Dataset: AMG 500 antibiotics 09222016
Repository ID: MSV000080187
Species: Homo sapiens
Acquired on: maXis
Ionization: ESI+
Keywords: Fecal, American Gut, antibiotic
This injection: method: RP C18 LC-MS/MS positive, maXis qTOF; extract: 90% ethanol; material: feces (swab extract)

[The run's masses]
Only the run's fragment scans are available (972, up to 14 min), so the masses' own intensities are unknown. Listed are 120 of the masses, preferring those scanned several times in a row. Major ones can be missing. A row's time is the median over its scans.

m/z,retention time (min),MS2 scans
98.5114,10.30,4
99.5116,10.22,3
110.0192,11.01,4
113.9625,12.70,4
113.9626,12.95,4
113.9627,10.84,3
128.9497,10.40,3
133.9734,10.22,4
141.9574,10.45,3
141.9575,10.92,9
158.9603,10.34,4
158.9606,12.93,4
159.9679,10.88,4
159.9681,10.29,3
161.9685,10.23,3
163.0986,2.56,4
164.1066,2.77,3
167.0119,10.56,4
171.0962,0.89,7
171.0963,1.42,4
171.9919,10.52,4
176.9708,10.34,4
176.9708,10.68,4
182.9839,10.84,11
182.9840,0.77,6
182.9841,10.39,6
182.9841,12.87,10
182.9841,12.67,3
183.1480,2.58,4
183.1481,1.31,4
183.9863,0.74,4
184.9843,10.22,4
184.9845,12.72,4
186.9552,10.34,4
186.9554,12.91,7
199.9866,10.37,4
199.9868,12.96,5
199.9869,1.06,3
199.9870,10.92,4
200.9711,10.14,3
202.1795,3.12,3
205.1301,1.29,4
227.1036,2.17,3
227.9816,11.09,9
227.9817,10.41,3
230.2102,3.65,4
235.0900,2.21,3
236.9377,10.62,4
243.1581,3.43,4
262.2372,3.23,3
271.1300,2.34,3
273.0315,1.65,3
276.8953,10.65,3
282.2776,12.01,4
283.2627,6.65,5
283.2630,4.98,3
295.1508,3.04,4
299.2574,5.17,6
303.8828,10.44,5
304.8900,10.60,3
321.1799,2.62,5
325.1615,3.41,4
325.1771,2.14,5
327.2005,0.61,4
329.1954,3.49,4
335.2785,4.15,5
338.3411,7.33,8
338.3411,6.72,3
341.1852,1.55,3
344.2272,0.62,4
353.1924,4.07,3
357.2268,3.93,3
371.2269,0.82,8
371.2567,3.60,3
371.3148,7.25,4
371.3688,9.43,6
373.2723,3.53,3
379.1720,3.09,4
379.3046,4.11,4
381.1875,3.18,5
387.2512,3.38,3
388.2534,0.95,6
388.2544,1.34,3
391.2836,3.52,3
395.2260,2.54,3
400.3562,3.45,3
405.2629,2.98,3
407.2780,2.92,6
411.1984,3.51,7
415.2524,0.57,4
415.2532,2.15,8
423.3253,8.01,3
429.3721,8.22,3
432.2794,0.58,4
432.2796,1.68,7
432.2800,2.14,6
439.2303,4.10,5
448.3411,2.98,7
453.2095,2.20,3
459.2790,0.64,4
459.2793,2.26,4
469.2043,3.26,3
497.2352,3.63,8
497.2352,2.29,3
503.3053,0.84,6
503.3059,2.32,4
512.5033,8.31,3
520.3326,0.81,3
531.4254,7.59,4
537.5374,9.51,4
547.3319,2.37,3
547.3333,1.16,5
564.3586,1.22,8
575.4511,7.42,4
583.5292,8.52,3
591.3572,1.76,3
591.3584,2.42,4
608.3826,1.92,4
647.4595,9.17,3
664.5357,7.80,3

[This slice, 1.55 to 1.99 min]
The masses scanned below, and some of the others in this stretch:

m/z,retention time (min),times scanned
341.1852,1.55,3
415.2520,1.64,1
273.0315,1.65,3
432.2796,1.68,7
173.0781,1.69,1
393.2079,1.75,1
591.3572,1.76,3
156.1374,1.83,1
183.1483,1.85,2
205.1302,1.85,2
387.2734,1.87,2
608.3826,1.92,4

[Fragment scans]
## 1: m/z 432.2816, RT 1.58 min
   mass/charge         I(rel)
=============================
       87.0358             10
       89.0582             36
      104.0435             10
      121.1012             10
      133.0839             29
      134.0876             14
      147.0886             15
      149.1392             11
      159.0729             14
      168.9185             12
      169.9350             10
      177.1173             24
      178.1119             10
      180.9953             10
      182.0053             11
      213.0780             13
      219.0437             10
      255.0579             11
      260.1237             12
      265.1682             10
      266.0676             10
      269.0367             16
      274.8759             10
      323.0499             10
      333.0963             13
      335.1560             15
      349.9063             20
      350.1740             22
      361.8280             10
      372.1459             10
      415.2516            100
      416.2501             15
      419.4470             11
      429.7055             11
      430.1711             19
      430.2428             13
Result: Tentative composition C18H42NO10+. A better scan would help confirm this. Much of the strong signal is not assigned to this ion.

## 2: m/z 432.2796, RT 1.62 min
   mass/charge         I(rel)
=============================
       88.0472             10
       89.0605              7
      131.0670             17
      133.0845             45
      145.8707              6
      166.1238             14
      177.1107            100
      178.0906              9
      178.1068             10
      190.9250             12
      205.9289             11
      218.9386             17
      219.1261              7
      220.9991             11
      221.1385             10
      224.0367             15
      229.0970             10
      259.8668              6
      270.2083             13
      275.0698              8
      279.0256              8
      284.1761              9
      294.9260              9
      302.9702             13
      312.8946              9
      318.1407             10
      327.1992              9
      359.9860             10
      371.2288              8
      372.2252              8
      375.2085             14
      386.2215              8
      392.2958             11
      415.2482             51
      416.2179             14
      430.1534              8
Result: Fragments: 415.2482 C18H39O10+, 178.1068 C7H16NO4+, 177.1107 C8H17O4+, 133.0845 C6H13O3+. Tentative composition C18H42NO10+.

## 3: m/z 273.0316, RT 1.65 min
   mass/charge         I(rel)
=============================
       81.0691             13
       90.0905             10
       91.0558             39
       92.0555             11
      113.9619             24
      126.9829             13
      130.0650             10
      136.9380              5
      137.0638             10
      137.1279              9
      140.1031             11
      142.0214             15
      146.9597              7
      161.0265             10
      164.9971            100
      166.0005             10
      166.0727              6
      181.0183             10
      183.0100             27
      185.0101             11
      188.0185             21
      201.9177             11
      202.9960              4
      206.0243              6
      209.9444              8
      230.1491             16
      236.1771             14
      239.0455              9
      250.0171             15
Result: Low-mass fragments fit 130.0650 C9H8N+.

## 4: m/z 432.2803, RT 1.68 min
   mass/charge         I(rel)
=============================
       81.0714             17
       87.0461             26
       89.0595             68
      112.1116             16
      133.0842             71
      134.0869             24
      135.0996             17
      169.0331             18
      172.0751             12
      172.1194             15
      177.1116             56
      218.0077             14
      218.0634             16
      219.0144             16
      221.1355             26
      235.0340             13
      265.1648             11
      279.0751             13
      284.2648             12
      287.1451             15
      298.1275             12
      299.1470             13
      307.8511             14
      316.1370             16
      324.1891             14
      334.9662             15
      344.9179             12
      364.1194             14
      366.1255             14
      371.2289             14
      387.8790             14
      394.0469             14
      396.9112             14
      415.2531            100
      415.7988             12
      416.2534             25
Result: Fragments: 415.2531 C18H39O10+, 133.0842 C6H13O3+, 89.0595 C4H9O2+. Tentative composition C18H42NO10+.

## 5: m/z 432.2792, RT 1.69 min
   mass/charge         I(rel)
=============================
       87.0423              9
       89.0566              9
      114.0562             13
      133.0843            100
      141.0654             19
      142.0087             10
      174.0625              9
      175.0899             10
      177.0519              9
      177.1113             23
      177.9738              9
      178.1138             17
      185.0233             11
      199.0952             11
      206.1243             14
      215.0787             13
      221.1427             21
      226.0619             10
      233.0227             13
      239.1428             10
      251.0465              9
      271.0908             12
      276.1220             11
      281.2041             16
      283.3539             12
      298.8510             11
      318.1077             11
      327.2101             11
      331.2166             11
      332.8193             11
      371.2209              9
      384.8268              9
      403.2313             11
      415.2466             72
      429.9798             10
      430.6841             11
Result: Tentative composition C18H42NO10+. A better scan would help confirm this.

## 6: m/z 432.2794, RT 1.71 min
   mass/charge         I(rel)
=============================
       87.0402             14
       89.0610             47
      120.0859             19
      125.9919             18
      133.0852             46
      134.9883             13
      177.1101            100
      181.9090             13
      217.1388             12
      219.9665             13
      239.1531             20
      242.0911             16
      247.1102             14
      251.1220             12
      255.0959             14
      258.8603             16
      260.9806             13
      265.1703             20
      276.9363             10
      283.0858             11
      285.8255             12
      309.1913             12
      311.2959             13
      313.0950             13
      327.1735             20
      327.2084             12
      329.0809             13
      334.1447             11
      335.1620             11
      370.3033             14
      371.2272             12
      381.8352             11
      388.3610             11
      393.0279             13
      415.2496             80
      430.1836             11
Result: Tentative composition C18H42NO10+. Much of the strong signal is not assigned to this ion.

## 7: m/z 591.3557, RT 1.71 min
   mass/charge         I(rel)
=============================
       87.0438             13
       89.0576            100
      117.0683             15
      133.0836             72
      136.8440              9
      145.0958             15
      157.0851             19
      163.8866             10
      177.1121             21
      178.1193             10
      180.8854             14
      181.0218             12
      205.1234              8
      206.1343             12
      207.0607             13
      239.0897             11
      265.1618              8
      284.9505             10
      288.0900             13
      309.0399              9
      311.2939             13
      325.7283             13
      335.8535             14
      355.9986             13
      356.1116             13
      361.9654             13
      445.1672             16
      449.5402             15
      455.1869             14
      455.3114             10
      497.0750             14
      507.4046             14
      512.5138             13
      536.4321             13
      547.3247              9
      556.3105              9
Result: The ion is C26H55O14+. A better scan would help confirm this. Much of the strong signal is not assigned to this ion.

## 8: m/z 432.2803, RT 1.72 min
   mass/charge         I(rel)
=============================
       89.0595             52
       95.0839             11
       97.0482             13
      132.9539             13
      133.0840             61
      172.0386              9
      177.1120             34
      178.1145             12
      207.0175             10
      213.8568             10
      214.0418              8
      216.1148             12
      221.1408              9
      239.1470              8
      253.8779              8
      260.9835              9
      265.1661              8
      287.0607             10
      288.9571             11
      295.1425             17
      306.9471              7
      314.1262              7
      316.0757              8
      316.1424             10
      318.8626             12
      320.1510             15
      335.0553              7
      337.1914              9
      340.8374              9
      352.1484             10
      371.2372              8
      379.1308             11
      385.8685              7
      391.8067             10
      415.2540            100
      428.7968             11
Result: Assigned ions: 239.1470 C10H23O6+, 133.0840 C6H13O3+, 95.0839 C7H11+, 89.0595 C4H9O2+. Tentative composition C18H42NO10+.

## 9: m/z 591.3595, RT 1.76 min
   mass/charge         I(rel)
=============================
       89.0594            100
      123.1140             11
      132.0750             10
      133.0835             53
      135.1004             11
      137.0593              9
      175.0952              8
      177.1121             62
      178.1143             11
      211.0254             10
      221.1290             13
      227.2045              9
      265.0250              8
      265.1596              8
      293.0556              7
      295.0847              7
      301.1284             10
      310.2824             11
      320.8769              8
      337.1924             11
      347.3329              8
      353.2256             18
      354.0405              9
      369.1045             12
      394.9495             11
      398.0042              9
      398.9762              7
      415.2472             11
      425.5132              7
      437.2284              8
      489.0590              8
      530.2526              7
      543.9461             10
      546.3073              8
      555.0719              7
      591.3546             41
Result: The ion is C26H55O14+. A better scan would help confirm this.

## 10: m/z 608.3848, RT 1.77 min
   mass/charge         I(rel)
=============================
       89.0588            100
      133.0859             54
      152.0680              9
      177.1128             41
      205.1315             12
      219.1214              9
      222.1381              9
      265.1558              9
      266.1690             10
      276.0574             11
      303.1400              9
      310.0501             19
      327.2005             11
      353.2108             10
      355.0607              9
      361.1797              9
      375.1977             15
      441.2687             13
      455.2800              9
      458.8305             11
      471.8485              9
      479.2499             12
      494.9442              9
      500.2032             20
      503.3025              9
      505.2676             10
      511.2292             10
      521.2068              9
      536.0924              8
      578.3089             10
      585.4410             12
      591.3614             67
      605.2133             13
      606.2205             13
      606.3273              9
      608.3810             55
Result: Assigned product ions: 133.0859 C6H13O3+, 89.0588 C4H9O2+. Tentative composition C26H58NO14+.

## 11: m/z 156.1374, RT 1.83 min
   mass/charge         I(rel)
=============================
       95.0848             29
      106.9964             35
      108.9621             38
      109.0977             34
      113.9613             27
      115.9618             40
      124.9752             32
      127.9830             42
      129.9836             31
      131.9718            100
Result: The ion is C9H18NO+. May be an in-source fragment. Much of the strong signal is not assigned to this ion.

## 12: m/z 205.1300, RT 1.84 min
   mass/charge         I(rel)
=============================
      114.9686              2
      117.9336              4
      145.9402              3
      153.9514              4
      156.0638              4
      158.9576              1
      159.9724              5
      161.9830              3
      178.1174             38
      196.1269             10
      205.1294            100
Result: The ion is C10H18N2NaO+. A better scan would help confirm this.

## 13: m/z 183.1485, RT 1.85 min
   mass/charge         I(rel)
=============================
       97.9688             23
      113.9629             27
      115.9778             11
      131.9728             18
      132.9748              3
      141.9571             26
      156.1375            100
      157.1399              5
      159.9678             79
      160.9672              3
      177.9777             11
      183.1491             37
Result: Likely formula C10H18N2O ([M+H]+, ion C10H19N2O+). Much of the strong signal is not assigned to this ion.

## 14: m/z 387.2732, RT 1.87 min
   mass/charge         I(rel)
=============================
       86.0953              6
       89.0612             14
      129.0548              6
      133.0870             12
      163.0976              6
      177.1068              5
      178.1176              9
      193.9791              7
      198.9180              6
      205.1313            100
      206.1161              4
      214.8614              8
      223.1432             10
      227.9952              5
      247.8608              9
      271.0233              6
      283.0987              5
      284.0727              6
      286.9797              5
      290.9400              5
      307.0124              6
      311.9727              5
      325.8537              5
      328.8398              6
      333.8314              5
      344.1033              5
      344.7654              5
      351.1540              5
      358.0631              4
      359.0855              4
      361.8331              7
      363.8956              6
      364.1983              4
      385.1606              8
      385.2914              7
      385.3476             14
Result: Appears at about the same time as scan 13, and the two masses fit one molecule, C10H18N2O, as [M+H]+ there and [2M+Na]+ here. That would make the ion C20H36N4NaO2+.

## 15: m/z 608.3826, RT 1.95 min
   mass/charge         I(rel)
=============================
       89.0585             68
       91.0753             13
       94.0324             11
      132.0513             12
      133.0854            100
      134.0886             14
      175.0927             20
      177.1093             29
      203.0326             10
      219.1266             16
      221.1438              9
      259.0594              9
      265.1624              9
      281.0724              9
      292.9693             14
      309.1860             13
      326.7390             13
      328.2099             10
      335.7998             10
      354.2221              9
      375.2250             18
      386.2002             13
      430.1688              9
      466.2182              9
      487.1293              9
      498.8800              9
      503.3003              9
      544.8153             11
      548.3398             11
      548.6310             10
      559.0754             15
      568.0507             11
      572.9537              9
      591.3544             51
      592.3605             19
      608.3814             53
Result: Likely HO-PEG13-OH, OCCOCCOCCOCCOCCOCCOCCOCCOCCOCCOCCOCCOCCO (C26H54O14, [M+NH4]+).

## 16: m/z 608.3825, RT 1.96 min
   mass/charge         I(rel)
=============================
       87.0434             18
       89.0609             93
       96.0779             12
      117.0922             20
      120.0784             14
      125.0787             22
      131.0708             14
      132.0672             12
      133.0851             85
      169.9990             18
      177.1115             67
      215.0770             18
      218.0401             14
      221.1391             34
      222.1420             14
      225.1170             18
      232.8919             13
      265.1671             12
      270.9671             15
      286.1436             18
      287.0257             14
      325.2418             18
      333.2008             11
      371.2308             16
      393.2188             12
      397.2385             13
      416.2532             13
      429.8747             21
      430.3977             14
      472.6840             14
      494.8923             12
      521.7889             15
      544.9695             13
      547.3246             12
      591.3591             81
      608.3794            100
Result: Tentative composition C26H58NO14+.

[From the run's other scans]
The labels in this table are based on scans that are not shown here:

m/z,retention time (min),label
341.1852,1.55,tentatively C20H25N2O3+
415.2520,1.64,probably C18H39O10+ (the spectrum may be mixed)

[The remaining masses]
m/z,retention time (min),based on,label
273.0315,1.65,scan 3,unassigned
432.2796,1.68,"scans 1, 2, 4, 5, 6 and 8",tentatively C18H42NO10+ (the spectrum may be mixed)
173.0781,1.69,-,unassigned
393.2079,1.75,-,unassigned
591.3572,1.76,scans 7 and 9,probably C26H55O14+ (the spectrum may be mixed)
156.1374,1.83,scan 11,probably C9H18NO+ (the spectrum may be mixed)
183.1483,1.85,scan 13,probably C10H18N2O [M+H]+ (the spectrum may be mixed)
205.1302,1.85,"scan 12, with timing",probably [M+Na]+ of the molecule that gives 183.1483 (C10H18N2O)
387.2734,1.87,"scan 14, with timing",probably [2M+Na]+ of the molecule that gives 183.1483 (C10H18N2O)
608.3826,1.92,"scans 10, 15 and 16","likely HO-PEG13-OH, C26H54O14 [M+NH4]+, usually a lab contaminant"

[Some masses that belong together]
- At 1.85 min, 3 masses probably come from one molecule, C10H18N2O: 183.1483 [M+H]+, 205.1302 [M+Na]+ and 387.2734 [2M+Na]+.